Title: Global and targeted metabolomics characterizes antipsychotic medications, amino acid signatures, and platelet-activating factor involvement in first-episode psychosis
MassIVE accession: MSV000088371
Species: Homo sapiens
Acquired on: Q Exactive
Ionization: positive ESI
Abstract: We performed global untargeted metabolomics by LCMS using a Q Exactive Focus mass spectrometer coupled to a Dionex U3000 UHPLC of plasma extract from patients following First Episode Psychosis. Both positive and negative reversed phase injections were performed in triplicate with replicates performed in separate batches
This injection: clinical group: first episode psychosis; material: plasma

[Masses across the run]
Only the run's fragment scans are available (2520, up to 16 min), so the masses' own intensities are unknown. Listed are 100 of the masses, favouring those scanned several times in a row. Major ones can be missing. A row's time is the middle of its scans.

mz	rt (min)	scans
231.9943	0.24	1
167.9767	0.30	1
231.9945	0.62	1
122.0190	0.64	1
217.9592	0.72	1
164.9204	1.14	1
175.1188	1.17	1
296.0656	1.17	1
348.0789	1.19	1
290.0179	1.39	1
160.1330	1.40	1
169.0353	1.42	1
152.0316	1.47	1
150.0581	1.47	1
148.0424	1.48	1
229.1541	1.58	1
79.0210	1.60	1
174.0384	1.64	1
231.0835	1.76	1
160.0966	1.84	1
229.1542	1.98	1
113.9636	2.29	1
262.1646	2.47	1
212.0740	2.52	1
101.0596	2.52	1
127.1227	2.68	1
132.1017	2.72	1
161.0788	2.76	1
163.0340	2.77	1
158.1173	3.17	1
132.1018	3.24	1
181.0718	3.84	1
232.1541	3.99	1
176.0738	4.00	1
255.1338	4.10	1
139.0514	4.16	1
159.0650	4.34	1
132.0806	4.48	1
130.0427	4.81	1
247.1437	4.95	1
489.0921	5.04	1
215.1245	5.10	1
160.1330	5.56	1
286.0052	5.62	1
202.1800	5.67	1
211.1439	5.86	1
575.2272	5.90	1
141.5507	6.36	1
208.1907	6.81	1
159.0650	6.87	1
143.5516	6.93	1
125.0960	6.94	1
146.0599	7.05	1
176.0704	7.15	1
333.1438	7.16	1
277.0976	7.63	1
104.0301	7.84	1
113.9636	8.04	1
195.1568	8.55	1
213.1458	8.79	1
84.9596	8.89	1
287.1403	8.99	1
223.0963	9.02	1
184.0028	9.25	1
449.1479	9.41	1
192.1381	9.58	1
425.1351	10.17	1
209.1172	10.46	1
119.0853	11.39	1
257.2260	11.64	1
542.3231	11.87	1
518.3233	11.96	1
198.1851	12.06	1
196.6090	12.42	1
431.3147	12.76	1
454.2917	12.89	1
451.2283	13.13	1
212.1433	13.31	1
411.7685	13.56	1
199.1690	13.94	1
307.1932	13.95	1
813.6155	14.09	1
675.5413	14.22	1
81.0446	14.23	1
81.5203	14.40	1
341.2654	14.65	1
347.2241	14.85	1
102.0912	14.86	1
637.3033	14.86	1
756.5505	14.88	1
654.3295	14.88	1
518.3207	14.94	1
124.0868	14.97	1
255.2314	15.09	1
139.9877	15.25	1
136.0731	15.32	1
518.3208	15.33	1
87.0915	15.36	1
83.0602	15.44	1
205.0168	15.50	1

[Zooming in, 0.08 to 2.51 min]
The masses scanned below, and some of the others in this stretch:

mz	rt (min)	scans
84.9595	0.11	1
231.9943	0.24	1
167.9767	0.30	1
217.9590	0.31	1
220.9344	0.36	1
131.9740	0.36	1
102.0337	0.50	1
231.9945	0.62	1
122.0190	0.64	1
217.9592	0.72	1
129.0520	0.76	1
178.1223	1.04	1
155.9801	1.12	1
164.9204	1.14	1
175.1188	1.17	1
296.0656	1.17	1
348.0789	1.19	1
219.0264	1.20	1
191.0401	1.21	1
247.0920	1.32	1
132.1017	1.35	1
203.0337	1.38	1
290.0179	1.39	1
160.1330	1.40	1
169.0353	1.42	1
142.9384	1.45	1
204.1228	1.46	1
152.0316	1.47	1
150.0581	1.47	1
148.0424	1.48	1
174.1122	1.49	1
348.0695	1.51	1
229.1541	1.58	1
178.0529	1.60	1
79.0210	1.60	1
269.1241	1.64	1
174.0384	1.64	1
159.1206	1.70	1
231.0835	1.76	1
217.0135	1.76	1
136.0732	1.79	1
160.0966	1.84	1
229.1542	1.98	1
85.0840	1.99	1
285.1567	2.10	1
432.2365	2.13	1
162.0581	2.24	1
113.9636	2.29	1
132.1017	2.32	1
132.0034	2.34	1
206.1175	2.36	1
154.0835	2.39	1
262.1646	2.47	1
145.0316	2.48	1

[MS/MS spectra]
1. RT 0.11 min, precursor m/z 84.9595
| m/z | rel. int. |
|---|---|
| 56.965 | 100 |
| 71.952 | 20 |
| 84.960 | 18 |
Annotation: Reads as inorganic or metal-containing ion. Estimated probability 0.80.

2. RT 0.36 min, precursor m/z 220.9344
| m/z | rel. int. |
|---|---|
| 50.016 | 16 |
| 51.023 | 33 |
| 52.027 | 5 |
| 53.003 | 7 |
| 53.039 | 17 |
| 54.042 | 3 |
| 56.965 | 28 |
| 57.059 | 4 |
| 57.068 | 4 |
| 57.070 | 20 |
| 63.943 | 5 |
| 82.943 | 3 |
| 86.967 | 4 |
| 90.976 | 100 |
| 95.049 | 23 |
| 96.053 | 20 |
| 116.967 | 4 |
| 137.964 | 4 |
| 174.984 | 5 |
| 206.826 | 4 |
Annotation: Unassigned.

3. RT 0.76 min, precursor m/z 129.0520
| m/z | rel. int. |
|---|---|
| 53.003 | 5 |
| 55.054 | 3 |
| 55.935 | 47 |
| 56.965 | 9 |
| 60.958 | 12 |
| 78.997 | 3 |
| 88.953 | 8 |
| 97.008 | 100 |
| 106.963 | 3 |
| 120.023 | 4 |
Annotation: Best ion formula, uncertain: C4H10NaO3+. Some main peaks are unassigned, so the spectrum may be mixed.

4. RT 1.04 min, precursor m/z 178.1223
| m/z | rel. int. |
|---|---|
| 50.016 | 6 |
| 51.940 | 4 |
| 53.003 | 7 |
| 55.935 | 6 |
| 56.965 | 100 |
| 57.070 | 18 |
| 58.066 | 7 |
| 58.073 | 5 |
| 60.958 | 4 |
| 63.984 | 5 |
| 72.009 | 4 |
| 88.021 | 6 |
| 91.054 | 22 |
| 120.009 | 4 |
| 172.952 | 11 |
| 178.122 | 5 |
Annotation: Ion formula C11H16NO+; adduct and structure open. Some main peaks are unassigned, so the spectrum may be mixed.

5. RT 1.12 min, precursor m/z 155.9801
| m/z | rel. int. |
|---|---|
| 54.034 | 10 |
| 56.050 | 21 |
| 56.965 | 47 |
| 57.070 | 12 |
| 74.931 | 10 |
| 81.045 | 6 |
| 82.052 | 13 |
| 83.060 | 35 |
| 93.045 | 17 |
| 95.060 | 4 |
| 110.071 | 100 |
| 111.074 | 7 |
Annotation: No confident match or formula.

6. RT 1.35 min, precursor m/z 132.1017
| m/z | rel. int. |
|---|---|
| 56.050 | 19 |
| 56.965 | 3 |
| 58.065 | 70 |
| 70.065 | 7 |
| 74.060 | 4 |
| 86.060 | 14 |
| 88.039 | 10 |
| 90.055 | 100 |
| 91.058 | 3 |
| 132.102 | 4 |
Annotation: Likely formula C6H13NO2 ([M+H]+, ion C6H14NO2+). Estimated probability 0.88.
Assigned peaks:
m/z 132.102 precursor
m/z 90.055 C3H8NO2+ (loss of C3H6)
m/z 88.039 C3H6NO2+ (loss of C3H8)
m/z 86.060 C4H8NO+ (loss of C2H6O)
m/z 70.065 C4H8N+ (loss of C2H6O2)
m/z 58.065 C3H8N+ (loss of C3H6O2)
m/z 56.050 C3H6N+ (loss of C3H8O2)

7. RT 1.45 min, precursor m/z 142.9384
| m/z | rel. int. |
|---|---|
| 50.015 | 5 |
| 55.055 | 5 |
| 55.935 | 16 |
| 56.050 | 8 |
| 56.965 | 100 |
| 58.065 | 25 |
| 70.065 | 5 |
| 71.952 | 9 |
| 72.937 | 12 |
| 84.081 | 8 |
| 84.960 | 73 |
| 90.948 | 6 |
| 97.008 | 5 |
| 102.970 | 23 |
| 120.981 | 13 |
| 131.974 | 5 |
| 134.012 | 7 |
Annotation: Reads as inorganic or metal-containing ion. Estimated probability 0.80.

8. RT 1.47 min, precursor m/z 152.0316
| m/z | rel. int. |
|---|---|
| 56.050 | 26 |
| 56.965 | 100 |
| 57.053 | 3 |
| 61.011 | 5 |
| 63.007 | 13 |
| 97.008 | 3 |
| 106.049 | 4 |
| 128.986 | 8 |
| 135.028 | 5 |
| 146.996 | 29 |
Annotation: Best ion formula, uncertain: C5H7NNaO3+. Another ion of the same compound would help confirm this. Some main peaks are unassigned, so the spectrum may be mixed.

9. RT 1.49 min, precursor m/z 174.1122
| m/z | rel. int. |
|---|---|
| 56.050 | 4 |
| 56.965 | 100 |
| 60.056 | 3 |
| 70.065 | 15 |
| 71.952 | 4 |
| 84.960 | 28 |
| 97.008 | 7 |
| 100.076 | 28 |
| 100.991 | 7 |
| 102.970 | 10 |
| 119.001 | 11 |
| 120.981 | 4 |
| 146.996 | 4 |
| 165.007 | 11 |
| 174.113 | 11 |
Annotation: Ion formula C8H16NO3+; adduct and structure open. This scan alone may not settle the call. Some main peaks are unassigned, so the spectrum may be mixed.

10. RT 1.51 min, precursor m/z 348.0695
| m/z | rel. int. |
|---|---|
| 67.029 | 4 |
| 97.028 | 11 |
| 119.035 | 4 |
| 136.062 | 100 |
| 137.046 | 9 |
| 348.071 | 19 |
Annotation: Likely adenosine 5'-monophosphate, Nc1ncnc2c1ncn2C1OC(COP(=O)(O)O)C(O)C1O (C10H14N5O7P, [M+H]+). Estimated probability 0.76. Class: Purine nucleotides.
Chance of each structure for C10H14N5O7P [M+H]+:
adenosine 5'-monophosphate, Nc1ncnc2c1ncn2C1OC(COP(=O)(O)O)C(O)C1O, p=0.76
2'-Adenylic acid, Nc1ncnc2c1ncn2C1OC(CO)C(O)C1OP(=O)(O)O, p=0.04
3'-AMP, Nc1ncnc2c1ncn2C1OC(CO)C(OP(=O)(O)O)C1O, p=0.03
none of these, p=0.17
Assigned peaks:
m/z 348.071 precursor
m/z 137.046 C5H5N4O+
m/z 136.062 C5H6N5+ protonated adenine
m/z 97.028 C5H5O2+

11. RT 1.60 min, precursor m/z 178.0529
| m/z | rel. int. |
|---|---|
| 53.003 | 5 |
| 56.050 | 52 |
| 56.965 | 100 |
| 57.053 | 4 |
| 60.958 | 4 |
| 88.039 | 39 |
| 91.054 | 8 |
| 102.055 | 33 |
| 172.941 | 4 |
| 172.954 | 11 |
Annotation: Ion formula C6H12NO3S+; adduct and structure open. Estimated probability 0.94. Class: Carboxylic acids and derivatives.
Chance of each structure for C6H12NO3S [M]+:
C[S+](C=O)CCC(N)C(=O)O (in silico), p=0.16
none of these, p=0.84
Assigned peaks:
m/z 102.055 C4H8NO2+ (loss of C2H4OS)
m/z 88.039 C3H6NO2+ (loss of C3H6OS)
m/z 56.050 C3H6N+
m/z 53.003 C3HO+

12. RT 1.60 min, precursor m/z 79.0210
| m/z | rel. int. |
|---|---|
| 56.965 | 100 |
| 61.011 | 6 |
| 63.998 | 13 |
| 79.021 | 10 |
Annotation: Ion formula C2H7OS+; adduct and structure open. Some main peaks are unassigned, so the spectrum may be mixed.

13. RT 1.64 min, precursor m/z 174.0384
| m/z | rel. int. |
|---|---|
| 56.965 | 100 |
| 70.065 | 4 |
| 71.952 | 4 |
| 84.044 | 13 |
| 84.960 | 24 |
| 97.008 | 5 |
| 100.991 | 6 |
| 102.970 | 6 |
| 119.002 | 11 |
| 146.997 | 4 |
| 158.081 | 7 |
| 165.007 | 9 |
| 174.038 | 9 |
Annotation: Ion formula C5H5N5NaO+; adduct and structure open. Another ion of the same compound would help confirm this. Some main peaks are unassigned, so the spectrum may be mixed.

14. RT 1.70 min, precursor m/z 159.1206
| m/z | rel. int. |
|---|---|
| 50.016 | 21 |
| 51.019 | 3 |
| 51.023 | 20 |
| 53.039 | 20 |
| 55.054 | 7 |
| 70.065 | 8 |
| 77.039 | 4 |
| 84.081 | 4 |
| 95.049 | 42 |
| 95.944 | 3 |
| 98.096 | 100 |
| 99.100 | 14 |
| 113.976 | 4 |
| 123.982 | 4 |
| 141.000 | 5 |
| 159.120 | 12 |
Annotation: Ion formula C8H16NO2+; adduct and structure open. What was isolated is the M+1 isotope of that ion. Estimated probability 0.92.

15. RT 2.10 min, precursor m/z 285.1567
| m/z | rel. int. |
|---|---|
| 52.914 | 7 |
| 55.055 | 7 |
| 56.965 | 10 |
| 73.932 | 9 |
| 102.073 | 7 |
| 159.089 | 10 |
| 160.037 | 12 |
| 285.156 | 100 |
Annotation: Likely formula C15H22N2O2 ([M+Na]+, ion C15H22N2NaO2+).

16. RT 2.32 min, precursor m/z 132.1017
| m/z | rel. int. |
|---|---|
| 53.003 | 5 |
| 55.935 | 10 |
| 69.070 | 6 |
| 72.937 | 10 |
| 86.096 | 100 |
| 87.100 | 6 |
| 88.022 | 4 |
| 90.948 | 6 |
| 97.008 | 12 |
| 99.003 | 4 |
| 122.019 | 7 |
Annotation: Tentatively Isoleucine, CCC(C)C(N)C(=O)O or a related isomer (C6H13NO2, [M+H]+). Estimated probability 0.62. Class: Carboxylic acids and derivatives.
Assigned peaks:
m/z 86.096 C5H12N+ (loss of CH2O2)
m/z 69.070 C5H9+ (loss of CH5NO2)
m/z 53.003 C3HO+

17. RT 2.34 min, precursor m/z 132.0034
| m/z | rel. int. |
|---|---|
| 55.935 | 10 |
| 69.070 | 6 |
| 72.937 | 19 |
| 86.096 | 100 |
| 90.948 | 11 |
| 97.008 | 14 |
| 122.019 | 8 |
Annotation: No annotation.

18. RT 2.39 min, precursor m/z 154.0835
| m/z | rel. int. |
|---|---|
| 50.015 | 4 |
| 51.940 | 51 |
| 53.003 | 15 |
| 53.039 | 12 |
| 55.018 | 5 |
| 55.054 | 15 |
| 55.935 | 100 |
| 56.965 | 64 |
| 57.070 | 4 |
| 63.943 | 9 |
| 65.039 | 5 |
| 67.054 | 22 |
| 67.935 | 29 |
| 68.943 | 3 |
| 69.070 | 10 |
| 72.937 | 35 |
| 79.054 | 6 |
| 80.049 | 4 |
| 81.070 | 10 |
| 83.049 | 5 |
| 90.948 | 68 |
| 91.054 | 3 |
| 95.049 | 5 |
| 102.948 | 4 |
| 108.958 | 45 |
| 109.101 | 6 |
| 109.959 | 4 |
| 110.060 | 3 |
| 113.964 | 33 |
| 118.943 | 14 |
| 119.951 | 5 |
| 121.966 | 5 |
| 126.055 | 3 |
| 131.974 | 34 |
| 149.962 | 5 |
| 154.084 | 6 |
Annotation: Elutes with scan 16, and together they fit one molecule, C6H13NO2, as [M+H]+ there and [M+Na]+ here. That would make the ion C6H13NNaO2+.

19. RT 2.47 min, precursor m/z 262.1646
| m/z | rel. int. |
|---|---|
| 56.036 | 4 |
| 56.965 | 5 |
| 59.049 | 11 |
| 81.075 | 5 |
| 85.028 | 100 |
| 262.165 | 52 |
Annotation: Best ion formula, uncertain: C12H24NO5+. Estimated probability 0.72.
Assigned peaks:
m/z 262.165 precursor
m/z 85.028 C4H5O2+
m/z 59.049 C3H7O+

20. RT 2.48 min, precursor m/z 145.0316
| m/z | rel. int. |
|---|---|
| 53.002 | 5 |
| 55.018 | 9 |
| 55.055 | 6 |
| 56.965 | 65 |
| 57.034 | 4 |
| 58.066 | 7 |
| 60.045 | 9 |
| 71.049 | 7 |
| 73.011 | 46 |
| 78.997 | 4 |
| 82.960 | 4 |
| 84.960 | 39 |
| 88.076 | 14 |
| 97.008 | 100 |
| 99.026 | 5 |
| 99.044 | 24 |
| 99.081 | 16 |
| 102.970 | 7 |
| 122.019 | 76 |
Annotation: Ion formula C6H9O2S+; adduct and structure open. Another ion of the same compound would help confirm this. Some main peaks are unassigned, so the spectrum may be mixed.

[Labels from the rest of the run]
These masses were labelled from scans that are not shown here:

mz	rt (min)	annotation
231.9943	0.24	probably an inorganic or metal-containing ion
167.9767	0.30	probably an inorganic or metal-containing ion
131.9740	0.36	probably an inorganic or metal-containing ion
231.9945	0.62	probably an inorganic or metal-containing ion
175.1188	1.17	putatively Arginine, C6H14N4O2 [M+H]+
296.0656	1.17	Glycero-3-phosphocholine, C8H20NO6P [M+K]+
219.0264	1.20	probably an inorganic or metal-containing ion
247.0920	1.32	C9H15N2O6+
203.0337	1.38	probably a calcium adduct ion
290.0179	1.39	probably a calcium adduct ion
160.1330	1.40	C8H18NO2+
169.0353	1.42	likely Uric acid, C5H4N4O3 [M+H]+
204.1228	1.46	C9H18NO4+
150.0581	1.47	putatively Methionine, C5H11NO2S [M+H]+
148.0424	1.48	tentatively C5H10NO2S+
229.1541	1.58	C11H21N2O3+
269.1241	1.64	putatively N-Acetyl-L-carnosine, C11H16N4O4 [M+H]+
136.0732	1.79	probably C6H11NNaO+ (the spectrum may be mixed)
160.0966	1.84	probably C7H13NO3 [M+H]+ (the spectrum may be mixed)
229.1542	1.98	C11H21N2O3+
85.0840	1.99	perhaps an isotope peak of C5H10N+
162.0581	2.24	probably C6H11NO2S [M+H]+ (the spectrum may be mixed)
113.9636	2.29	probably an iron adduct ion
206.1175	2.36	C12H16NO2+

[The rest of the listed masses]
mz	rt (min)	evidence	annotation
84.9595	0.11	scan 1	probably an inorganic or metal-containing ion
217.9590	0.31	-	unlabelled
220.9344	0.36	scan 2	unlabelled
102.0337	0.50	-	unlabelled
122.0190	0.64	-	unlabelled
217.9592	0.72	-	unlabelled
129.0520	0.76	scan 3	tentatively C4H10NaO3+ (the spectrum may be mixed)
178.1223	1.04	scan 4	probably C11H16NO+ (the spectrum may be mixed)
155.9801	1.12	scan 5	unlabelled
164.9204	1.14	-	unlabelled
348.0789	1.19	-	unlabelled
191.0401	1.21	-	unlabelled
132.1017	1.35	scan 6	probably C6H13NO2 [M+H]+
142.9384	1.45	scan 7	probably an inorganic or metal-containing ion
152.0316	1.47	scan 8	tentatively C5H7NNaO3+ (the spectrum may be mixed)
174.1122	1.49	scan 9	probably C8H16NO3+ (the spectrum may be mixed)
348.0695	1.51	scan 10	likely adenosine 5'-monophosphate, C10H14N5O7P [M+H]+
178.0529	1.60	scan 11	C6H12NO3S+
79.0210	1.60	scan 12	probably C2H7OS+ (the spectrum may be mixed)
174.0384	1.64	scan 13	probably C5H5N5NaO+ (the spectrum may be mixed)
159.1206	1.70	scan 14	perhaps an isotope peak of C8H16NO2+
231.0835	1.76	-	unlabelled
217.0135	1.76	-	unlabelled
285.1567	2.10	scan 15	probably C15H22N2O2 [M+Na]+
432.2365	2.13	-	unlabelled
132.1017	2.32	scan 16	tentatively Isoleucine or an isomer, C6H13NO2 [M+H]+
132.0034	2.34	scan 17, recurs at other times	unlabelled (perhaps background, or a peak's tail)
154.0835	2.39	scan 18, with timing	probably [M+Na]+ of the molecule that gives 132.1017 (tentatively Isoleucine or an isomer)
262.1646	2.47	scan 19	tentatively C12H24NO5+
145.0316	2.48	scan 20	probably C6H9O2S+ (the spectrum may be mixed)

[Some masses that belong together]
- At 2.32 min, 2 masses probably come from one molecule, tentatively Isoleucine or an isomer (C6H13NO2): 132.1017 [M+H]+ and 154.0835 [M+Na]+.